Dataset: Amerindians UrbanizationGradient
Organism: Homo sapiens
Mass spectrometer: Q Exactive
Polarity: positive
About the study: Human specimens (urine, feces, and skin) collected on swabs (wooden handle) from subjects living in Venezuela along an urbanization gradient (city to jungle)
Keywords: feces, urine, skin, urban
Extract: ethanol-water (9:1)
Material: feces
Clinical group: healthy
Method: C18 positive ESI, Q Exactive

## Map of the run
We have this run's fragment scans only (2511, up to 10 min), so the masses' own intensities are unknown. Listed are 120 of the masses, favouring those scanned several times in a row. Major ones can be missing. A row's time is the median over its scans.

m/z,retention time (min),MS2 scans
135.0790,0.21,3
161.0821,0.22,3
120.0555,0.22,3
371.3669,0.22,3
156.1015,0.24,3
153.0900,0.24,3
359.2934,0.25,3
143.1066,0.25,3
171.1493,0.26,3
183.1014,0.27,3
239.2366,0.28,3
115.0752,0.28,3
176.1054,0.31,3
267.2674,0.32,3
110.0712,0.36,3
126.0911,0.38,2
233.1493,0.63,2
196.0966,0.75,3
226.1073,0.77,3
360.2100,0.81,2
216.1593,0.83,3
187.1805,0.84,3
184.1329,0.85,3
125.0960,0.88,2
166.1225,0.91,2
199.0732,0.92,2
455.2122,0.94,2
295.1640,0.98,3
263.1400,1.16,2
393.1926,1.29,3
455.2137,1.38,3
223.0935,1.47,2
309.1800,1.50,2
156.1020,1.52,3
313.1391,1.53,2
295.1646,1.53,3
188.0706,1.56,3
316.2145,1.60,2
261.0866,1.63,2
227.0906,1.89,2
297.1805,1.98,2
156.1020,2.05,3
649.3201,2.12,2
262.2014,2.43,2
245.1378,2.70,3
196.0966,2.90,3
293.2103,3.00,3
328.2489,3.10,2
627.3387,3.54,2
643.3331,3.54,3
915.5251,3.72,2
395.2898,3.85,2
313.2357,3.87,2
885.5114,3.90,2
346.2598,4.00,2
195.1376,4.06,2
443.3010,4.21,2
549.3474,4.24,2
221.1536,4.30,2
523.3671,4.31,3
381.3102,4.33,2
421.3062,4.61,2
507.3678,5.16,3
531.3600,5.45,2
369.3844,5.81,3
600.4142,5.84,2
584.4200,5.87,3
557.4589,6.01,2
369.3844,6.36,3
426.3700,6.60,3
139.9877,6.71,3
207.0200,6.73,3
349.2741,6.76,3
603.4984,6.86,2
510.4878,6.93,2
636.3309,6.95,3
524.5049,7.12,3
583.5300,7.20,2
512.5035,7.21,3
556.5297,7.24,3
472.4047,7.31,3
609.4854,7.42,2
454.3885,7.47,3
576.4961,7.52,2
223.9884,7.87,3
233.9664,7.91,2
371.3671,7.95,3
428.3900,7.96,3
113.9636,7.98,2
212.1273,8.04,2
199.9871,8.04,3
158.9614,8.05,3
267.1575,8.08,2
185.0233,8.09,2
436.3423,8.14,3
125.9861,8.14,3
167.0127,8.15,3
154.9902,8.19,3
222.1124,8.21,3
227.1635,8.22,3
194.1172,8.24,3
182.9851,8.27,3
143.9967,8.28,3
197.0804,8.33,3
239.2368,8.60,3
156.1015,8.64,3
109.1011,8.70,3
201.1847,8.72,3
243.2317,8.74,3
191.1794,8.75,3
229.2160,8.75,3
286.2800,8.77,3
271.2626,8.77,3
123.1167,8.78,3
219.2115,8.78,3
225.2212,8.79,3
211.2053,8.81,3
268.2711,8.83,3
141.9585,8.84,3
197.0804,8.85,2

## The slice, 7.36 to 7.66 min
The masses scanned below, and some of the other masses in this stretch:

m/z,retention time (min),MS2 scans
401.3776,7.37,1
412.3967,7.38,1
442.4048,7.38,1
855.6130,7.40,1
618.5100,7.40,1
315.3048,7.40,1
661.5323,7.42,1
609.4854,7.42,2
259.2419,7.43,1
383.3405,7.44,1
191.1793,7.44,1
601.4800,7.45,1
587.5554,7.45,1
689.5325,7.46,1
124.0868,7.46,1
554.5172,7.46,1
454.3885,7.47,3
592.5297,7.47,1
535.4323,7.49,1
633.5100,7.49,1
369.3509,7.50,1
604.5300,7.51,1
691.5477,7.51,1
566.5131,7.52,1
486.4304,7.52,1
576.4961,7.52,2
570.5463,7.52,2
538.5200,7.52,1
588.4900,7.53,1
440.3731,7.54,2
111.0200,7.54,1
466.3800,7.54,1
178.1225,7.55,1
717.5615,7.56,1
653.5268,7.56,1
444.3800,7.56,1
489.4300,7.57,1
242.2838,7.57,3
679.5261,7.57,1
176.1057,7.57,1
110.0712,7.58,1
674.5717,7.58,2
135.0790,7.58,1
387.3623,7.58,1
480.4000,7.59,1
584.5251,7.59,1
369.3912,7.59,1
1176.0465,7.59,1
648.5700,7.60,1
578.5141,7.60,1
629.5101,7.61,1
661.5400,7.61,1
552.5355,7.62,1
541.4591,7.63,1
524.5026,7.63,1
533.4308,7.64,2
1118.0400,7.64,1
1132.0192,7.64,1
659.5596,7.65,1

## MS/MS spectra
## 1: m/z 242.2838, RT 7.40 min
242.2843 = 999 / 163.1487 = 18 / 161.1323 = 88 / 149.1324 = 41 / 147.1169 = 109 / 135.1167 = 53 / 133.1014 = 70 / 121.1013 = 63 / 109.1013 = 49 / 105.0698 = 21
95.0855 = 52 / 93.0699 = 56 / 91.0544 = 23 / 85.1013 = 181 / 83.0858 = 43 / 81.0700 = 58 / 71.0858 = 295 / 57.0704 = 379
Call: Ion formula C16H36N+; adduct and structure open. Class: Organonitrogen compounds.
Fragment ions:
  m/z 57.0704 C4H9+
  m/z 71.0858 C5H11+
  m/z 83.0858 C6H11+
  m/z 85.1013 C6H13+
  m/z 242.2843 precursor

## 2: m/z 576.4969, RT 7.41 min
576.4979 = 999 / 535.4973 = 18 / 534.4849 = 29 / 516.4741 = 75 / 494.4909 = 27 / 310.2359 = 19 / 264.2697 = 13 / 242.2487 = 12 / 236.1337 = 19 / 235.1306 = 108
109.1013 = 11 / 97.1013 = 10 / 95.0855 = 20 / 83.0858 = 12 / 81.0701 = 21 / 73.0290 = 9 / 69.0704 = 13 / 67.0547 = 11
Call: Ion C34H67NNaO4+, likely [M+Na]+ of C34H67NO4; structure open.
Fragment ions:
  m/z 67.0547 C5H7+
  m/z 69.0704 C5H9+
  m/z 73.0290 C3H5O2+
  m/z 81.0701 C6H9+
  m/z 83.0858 C6H11+
  m/z 95.0855 C7H11+
  m/z 97.1013 C7H13+
  m/z 109.1013 C8H13+
  m/z 235.1306 C12H20NaO3+
  m/z 242.2487 C15H32NO+
  m/z 264.2697 C18H34N+
  m/z 494.4909 C32H64NO2+ (loss of C2H3NaO2)
  m/z 516.4741 C32H63NNaO2+ (loss of C2H4O2)
  m/z 534.4849 C32H65NNaO3+ (loss of C2H2O)
  m/z 576.4979 precursor

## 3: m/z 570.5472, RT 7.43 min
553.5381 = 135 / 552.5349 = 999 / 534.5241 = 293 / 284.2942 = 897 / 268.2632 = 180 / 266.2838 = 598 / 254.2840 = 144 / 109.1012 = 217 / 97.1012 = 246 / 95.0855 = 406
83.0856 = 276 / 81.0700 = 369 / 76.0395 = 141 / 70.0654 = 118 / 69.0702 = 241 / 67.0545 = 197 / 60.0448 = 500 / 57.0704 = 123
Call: Ion C35H72NO4+, likely [M+H]+ of C35H71NO4; structure open.
Fragment ions:
  m/z 57.0704 C4H9+
  m/z 60.0448 C2H6NO+
  m/z 67.0545 C5H7+
  m/z 69.0702 C5H9+
  m/z 70.0654 C4H8N+
  m/z 76.0395 C2H6NO2+
  m/z 81.0700 C6H9+
  m/z 83.0856 C6H11+
  m/z 95.0855 C7H11+
  m/z 97.1012 C7H13+
  m/z 109.1012 C8H13+
  m/z 254.2840 C17H36N+
  m/z 266.2838 C18H36N+
  m/z 268.2632 C17H34NO+
  m/z 284.2942 C18H38NO+
  m/z 534.5241 C35H68NO2+ (loss of 2 H2O)
  m/z 552.5349 C35H70NO3+ (loss of H2O)

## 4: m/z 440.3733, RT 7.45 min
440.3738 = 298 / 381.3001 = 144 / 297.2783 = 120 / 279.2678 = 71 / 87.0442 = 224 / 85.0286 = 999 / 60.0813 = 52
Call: Level 3: CAR 19:1 | C26H49NO4 | [M+H]+. The chain is known only by its carbons and double bonds.
Fragment ions:
  m/z 60.0813 C3H10N+
  m/z 85.0286 C4H5O2+
  m/z 87.0442 C4H7O2+
  m/z 279.2678 C19H35O+
  m/z 297.2783 C19H37O2+
  m/z 381.3001 C23H41O4+ (loss of C3H9N)
  m/z 440.3738 precursor

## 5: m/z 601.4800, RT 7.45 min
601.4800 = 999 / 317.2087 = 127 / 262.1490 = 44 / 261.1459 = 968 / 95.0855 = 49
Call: Candidate ion formulas, none certain: C33H65N2O7+, score 0.15. Fragments with one fitting formula: 95.0855 C7H11+.

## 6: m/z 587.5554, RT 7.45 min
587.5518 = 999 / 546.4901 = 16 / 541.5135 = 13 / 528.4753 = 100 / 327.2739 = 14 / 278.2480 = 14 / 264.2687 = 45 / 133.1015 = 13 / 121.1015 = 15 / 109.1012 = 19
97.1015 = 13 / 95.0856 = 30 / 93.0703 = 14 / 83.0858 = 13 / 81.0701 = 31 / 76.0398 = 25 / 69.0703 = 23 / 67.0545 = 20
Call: Losses from the precursor: C2H6O to 541.5135. Fragments with one fitting formula: 133.1015 C10H13+, 109.1012 C8H13+, 97.1015 C7H13+, 95.0856 C7H11+, 93.0703 C7H9+, 83.0858 C6H11+, 81.0701 C6H9+, 76.0398 C2H6NO2+, 69.0703 C5H9+, 67.0545 C5H7+.

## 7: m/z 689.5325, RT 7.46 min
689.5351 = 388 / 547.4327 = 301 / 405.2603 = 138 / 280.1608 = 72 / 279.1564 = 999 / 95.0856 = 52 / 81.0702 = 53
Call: Fragments with one fitting formula: 95.0856 C7H11+, 81.0702 C6H9+.

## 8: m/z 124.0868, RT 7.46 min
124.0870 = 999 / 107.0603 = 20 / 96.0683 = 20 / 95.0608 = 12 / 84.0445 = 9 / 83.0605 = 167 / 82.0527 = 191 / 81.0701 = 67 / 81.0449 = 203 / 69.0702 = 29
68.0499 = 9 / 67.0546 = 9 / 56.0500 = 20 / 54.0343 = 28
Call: Ion formula C6H10N3+; adduct and structure open.
Fragment ions:
  m/z 54.0343 C3H4N+ (loss of C3H6N2)
  m/z 56.0500 C3H6N+ (loss of C3H4N2)
  m/z 67.0546 C5H7+ (loss of CH3N3)
  m/z 68.0499 C4H6N+ (loss of C2H4N2)
  m/z 69.0702 C5H9+ (loss of CHN3)
  m/z 81.0449 C4H5N2+ (loss of C2H5N)
  m/z 83.0605 C4H7N2+ (loss of C2H3N)
  m/z 95.0608 C5H7N2+ (loss of CH3N)
  m/z 107.0603 C6H7N2+ (loss of NH3)
  m/z 124.0870 precursor

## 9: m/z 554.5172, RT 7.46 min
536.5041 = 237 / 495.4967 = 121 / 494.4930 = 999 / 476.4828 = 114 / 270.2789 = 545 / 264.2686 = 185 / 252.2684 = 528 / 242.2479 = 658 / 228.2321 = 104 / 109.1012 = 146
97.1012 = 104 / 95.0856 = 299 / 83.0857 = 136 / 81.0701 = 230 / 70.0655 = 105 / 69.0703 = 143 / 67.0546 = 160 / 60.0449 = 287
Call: Comes out with scan 2, and together they fit one molecule, C34H67NO4, as [M+Na]+ there and [M+H]+ here. That would make the ion C34H68NO4+.
Fragment ions:
  m/z 60.0449 C2H6NO+
  m/z 67.0546 C5H7+
  m/z 69.0703 C5H9+
  m/z 70.0655 C4H8N+
  m/z 81.0701 C6H9+
  m/z 83.0857 C6H11+
  m/z 95.0856 C7H11+
  m/z 97.1012 C7H13+
  m/z 109.1012 C8H13+
  m/z 228.2321 C14H30NO+
  m/z 242.2479 C15H32NO+
  m/z 252.2684 C17H34N+
  m/z 264.2686 C18H34N+
  m/z 270.2789 C17H36NO+
  m/z 476.4828 C32H62NO+ (loss of C2H6O3)
  m/z 494.4930 C32H64NO2+ (loss of C2H4O2)
  m/z 536.5041 C34H66NO3+ (loss of H2O)

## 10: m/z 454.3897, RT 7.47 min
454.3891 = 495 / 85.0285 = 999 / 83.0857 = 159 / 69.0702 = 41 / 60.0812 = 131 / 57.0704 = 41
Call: Level 3: CAR 20:1 | C27H51NO4 | [M+H]+. Double-bond position and branching are not determined.
Fragment ions:
  m/z 57.0704 C4H9+
  m/z 60.0812 C3H10N+
  m/z 69.0702 C5H9+
  m/z 83.0857 C6H11+
  m/z 85.0285 C4H5O2+
  m/z 454.3891 precursor

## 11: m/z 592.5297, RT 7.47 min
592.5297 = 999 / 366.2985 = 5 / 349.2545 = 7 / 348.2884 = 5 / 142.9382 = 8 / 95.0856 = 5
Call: Elutes with scan 3, and together they fit one molecule, C35H71NO4, as [M+H]+ there and [M+Na]+ here. So this ion is probably C35H71NNaO4+.
Fragment ions:
  m/z 95.0856 C7H11+
  m/z 348.2884 C20H39NNaO2+
  m/z 366.2985 C20H41NNaO3+
  m/z 592.5297 precursor

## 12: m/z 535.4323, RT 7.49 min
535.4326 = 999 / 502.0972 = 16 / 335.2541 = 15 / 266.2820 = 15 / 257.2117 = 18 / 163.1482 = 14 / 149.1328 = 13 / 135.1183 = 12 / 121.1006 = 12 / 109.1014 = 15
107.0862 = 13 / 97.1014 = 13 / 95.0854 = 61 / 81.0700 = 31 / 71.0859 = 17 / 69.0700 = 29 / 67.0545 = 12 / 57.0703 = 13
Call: Candidate ion formulas, none certain: C33H59O5+, score 0.21; C28H59N2O7+, score 0.10. Fragments with one fitting formula: 163.1482 C12H19+, 149.1328 C11H17+, 109.1014 C8H13+, 107.0862 C8H11+, 97.1014 C7H13+, 95.0854 C7H11+, 81.0700 C6H9+, 71.0859 C5H11+, 69.0700 C5H9+, 67.0545 C5H7+, 57.0703 C4H9+.

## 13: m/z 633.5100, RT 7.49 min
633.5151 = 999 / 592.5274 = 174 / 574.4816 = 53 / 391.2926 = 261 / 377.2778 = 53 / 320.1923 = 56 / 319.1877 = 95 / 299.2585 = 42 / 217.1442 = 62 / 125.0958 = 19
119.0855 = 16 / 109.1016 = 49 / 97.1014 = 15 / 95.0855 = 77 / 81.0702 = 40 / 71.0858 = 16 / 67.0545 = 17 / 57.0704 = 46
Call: Fragments with one fitting formula: 119.0855 C9H11+, 109.1016 C8H13+, 97.1014 C7H13+, 95.0855 C7H11+, 81.0702 C6H9+, 71.0858 C5H11+, 67.0545 C5H7+, 57.0704 C4H9+.

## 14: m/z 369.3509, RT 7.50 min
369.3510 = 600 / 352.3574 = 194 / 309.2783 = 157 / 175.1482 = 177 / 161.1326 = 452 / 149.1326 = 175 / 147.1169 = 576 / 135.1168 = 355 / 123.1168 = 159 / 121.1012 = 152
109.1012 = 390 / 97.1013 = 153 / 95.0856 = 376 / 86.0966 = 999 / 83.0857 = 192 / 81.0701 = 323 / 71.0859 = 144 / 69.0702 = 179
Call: Fragments with one fitting formula: 161.1326 C12H17+, 149.1326 C11H17+, 147.1169 C11H15+, 123.1168 C9H15+, 109.1012 C8H13+, 97.1013 C7H13+, 95.0856 C7H11+, 86.0966 C5H12N+, 83.0857 C6H11+, 81.0701 C6H9+, 71.0859 C5H11+, 69.0702 C5H9+.

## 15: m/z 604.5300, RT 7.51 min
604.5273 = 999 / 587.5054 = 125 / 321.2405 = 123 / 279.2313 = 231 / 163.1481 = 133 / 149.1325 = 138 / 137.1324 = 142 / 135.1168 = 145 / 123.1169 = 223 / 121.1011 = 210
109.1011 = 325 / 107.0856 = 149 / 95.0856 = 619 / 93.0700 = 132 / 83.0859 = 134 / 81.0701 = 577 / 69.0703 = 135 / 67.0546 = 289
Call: Ion C38H70NO4+, likely [M+NH4]+ of C38H66O4; structure open.
Fragment ions:
  m/z 67.0546 C5H7+
  m/z 69.0703 C5H9+
  m/z 81.0701 C6H9+
  m/z 83.0859 C6H11+
  m/z 93.0700 C7H9+
  m/z 95.0856 C7H11+
  m/z 107.0856 C8H11+
  m/z 109.1011 C8H13+
  m/z 123.1169 C9H15+
  m/z 137.1324 C10H17+
  m/z 149.1325 C11H17+
  m/z 163.1481 C12H19+
  m/z 279.2313 C18H31O2+
  m/z 321.2405 C20H33O3+
  m/z 587.5054 C38H67O4+ (loss of NH3)
  m/z 604.5273 precursor

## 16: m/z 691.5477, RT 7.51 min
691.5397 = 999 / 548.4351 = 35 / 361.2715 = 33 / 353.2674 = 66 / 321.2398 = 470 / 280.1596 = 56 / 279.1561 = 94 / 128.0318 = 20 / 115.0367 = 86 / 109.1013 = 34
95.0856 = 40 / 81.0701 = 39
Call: Fragments with one fitting formula: 109.1013 C8H13+, 95.0856 C7H11+, 81.0701 C6H9+.

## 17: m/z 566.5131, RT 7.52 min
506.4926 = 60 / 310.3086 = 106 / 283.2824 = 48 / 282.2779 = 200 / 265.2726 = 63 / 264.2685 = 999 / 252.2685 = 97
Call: Likely the lipid Cer 35:2;O3 (C35H67NO4, [M+H]+).
Fragment ions:
  m/z 252.2685 C17H34N+
  m/z 264.2685 C18H34N+
  m/z 282.2779 C18H36NO+
  m/z 310.3086 C20H40NO+
  m/z 506.4926 C33H64NO2+ (loss of C2H4O2)

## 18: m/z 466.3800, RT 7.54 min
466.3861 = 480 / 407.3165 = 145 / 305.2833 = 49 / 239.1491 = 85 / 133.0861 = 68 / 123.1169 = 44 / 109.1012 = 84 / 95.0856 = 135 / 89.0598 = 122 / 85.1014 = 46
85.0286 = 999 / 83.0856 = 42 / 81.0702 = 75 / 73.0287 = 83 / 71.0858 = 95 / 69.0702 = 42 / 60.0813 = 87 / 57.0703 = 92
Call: Fragments with one fitting formula: 109.1012 C8H13+, 95.0856 C7H11+, 89.0598 C4H9O2+, 85.0286 C4H5O2+, 81.0702 C6H9+, 73.0287 C3H5O2+, 71.0858 C5H11+, 60.0813 C3H10N+, 57.0703 C4H9+.

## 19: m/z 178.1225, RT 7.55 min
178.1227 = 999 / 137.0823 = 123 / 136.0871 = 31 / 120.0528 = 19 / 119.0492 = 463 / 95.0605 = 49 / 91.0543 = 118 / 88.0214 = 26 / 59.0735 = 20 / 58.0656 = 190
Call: Ion formula C11H16NO+; adduct and structure open.
Structure candidates for C11H16NO [M]+, most likely first:
  0.45 trimethyl(phenacyl)azanium, C[N+](C)(C)CC(=O)c1ccccc1
  0.07 (4-formylphenyl)methyl-trimethylazanium, C[N+](C)(C)Cc1ccc(C=O)cc1
  0.04 trimethyl-(2-oxo-1-phenylethyl)azanium, C[N+](C)(C)C(C=O)c1ccccc1
  0.44 not listed
Fragment ions:
  m/z 58.0656 C3H8N+
  m/z 91.0543 C7H7+ (loss of C4H9NO)
  m/z 119.0492 C8H7O+ (loss of C3H9N)
  m/z 178.1227 precursor

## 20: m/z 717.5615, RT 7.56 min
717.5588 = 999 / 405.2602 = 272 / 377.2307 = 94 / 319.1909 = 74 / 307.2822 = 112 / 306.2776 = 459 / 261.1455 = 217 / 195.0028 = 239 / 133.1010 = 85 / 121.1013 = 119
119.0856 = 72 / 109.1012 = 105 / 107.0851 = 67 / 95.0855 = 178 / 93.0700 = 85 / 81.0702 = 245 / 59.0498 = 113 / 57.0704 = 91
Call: Candidate ion formulas, none certain: C39H77N2O9+, score 0.17. Fragments with one fitting formula: 133.1010 C10H13+, 119.0856 C9H11+, 109.1012 C8H13+, 107.0851 C8H11+, 95.0855 C7H11+, 93.0700 C7H9+, 81.0702 C6H9+, 59.0498 C3H7O+, 57.0704 C4H9+.

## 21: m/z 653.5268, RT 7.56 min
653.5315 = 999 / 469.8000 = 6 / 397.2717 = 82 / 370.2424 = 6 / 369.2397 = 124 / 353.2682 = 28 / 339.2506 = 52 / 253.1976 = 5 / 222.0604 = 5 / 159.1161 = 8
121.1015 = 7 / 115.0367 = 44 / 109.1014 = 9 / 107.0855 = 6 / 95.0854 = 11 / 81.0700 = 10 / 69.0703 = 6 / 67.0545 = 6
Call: Fragments with one fitting formula: 109.1014 C8H13+, 95.0854 C7H11+, 81.0700 C6H9+, 69.0703 C5H9+.

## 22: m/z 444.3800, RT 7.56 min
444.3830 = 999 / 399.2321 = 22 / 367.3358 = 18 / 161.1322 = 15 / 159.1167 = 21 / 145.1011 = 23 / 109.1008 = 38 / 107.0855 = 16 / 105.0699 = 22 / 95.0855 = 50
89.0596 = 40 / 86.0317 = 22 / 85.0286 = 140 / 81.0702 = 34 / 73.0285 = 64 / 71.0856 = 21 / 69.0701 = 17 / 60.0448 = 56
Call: Best ion formula, uncertain: C29H50NO2+. This scan alone may not settle the call.
Fragment ions:
  m/z 60.0448 C2H6NO+
  m/z 69.0701 C5H9+
  m/z 71.0856 C5H11+
  m/z 73.0285 C3H5O2+
  m/z 81.0702 C6H9+
  m/z 85.0286 C4H5O2+
  m/z 95.0855 C7H11+
  m/z 105.0699 C8H9+
  m/z 107.0855 C8H11+
  m/z 109.1008 C8H13+
  m/z 145.1011 C11H13+
  m/z 159.1167 C12H15+
  m/z 161.1322 C12H17+
  m/z 367.3358 C27H43+ (loss of C2H7NO2)
  m/z 444.3830 precursor

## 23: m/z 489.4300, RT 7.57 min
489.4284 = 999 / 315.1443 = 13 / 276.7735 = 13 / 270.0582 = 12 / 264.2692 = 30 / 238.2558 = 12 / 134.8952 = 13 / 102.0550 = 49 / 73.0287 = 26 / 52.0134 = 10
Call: Fragments with one fitting formula: 102.0550 C4H8NO2+, 73.0287 C3H5O2+.

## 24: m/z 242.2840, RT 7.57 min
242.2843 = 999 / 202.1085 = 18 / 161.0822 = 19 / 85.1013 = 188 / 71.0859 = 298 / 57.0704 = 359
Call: Ion formula C16H36N+; adduct and structure open. Class: Organonitrogen compounds.
Fragment ions:
  m/z 57.0704 C4H9+
  m/z 71.0859 C5H11+
  m/z 85.1013 C6H13+
  m/z 242.2843 precursor

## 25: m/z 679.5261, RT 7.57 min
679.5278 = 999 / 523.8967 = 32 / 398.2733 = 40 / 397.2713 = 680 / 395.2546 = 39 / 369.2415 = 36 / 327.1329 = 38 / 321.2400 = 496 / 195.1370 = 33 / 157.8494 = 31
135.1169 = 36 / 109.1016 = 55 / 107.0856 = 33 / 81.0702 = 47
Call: Ion C42H72NaO5+, likely [M+Na]+ of C42H72O5; structure open. Another ion of the same compound would help confirm this.
Fragment ions:
  m/z 81.0702 C6H9+
  m/z 107.0856 C8H11+
  m/z 109.1016 C8H13+
  m/z 321.2400 C18H34NaO3+
  m/z 395.2546 C24H36NaO3+
  m/z 679.5278 precursor

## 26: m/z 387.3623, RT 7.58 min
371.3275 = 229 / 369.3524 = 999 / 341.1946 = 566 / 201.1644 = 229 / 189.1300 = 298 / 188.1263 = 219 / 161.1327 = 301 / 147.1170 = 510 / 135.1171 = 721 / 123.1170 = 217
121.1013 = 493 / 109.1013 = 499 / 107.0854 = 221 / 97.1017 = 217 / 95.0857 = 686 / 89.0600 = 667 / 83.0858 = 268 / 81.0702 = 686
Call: Ion C27H47O+, likely [M+H]+ of C27H46O; structure open. Class: Steroids and steroid derivatives.
Structure candidates for C27H46O [M+H]+, most likely first:
  0.14 Cholestan-3-One, CC(C)CCCC(C)C1CCC2C3CCC4CC(=O)CCC4(C)C3CCC12C
  0.05 CC(C)CCCC(C)C1CCC2C3CCC4CC(O)CCC45CC35CCC12C
  0.81 not listed
Fragment ions:
  m/z 81.0702 C6H9+
  m/z 83.0858 C6H11+
  m/z 95.0857 C7H11+
  m/z 97.1017 C7H13+
  m/z 107.0854 C8H11+
  m/z 109.1013 C8H13+
  m/z 123.1170 C9H15+
  m/z 147.1170 C11H15+
  m/z 161.1327 C12H17+
  m/z 201.1644 C15H21+
  m/z 369.3524 C27H45+ (loss of H2O)

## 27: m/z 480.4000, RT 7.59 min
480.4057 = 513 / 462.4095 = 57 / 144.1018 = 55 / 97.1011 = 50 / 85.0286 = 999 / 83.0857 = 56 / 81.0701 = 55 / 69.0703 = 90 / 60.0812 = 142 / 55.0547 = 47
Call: Fragments with one fitting formula: 85.0286 C4H5O2+, 83.0857 C6H11+, 81.0701 C6H9+, 69.0703 C5H9+, 60.0812 C3H10N+.

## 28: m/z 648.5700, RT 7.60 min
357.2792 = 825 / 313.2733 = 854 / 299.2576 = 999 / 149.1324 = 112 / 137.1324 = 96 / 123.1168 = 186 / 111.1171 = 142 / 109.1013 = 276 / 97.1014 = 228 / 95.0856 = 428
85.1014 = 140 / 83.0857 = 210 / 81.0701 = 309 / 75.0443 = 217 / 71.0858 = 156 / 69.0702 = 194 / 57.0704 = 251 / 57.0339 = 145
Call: Fragments with one fitting formula: 149.1324 C11H17+, 137.1324 C10H17+, 123.1168 C9H15+, 111.1171 C8H15+, 109.1013 C8H13+, 97.1014 C7H13+, 95.0856 C7H11+, 85.1014 C6H13+, 83.0857 C6H11+, 81.0701 C6H9+, 75.0443 C3H7O2+, 71.0858 C5H11+, 69.0702 C5H9+, 57.0704 C4H9+, 57.0339 C3H5O+.

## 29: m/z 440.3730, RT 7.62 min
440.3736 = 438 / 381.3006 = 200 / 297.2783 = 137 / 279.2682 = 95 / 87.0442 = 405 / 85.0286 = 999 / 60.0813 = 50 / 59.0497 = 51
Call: Level 3: CAR 19:1 | C26H49NO4 | [M+H]+. The chain is known only by its carbons and double bonds.
Fragment ions:
  m/z 59.0497 C3H7O+
  m/z 60.0813 C3H10N+
  m/z 85.0286 C4H5O2+
  m/z 87.0442 C4H7O2+
  m/z 279.2682 C19H35O+
  m/z 297.2783 C19H37O2+
  m/z 381.3006 C23H41O4+ (loss of C3H9N)
  m/z 440.3736 precursor

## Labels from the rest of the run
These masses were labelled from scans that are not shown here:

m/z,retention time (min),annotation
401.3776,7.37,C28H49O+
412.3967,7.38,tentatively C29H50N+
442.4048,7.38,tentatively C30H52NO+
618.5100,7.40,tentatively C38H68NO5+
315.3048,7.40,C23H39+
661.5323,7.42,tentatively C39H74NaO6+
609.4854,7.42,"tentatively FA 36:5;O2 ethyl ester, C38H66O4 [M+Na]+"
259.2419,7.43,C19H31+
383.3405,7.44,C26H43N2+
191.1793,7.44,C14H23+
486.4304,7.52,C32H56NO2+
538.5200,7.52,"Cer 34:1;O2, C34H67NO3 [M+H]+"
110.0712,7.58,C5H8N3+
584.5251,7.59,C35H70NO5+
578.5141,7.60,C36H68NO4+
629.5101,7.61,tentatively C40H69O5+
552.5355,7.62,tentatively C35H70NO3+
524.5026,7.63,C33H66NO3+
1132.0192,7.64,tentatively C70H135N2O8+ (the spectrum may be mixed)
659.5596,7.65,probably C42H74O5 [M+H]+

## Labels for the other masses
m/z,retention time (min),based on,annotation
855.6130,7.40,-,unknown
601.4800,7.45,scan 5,unknown
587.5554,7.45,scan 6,unknown
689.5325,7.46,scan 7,unknown
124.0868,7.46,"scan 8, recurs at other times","C6H10N3+ (perhaps background, or a peak's tail)"
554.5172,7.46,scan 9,probably C34H67NO4 [M+H]+
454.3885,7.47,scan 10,"CAR 20:1, C27H51NO4 [M+H]+"
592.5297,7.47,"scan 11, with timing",probably [M+Na]+ of the molecule that gives 570.5463 (C35H71NO4)
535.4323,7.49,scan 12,unknown
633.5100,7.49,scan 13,unknown
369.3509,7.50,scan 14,unknown
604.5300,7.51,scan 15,probably C38H66O4 [M+NH4]+
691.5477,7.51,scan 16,unknown
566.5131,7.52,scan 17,"likely Cer 35:2;O3, C35H67NO4 [M+H]+"
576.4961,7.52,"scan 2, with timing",probably [M+Na]+ of the molecule that gives 554.5172 (C34H67NO4)
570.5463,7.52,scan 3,probably C35H71NO4 [M+H]+
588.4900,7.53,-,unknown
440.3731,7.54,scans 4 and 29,"CAR 19:1, C26H49NO4 [M+H]+"
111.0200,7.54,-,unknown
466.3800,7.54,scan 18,unknown
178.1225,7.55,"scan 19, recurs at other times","C11H16NO+ (perhaps background, or a peak's tail)"
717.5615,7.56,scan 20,unknown
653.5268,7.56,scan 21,unknown
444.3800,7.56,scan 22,tentatively C29H50NO2+
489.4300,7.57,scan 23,unknown
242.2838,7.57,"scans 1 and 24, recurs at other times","C16H36N+ (perhaps background, or a peak's tail)"
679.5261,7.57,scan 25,probably C42H72O5 [M+Na]+
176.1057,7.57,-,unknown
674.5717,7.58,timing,probably [M+NH4]+ of the molecule that gives 679.5261 (C42H72O5)
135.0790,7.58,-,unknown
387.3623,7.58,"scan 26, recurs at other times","probably C27H46O [M+H]+ (perhaps background, or a peak's tail)"
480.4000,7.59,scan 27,unknown
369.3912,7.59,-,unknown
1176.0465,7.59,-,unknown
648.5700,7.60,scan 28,unknown
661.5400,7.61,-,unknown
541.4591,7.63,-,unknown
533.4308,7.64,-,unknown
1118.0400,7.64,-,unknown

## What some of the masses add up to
- At 7.46 min, 2 masses probably come from one molecule, C34H67NO4: 554.5172 [M+H]+ and 576.4961 [M+Na]+.
- At 7.52 min, 2 masses probably come from one molecule, C35H71NO4: 570.5463 [M+H]+ and 592.5297 [M+Na]+.
- At 7.57 min, 2 masses probably come from one molecule, C42H72O5: 679.5261 [M+Na]+ and 674.5717 [M+NH4]+.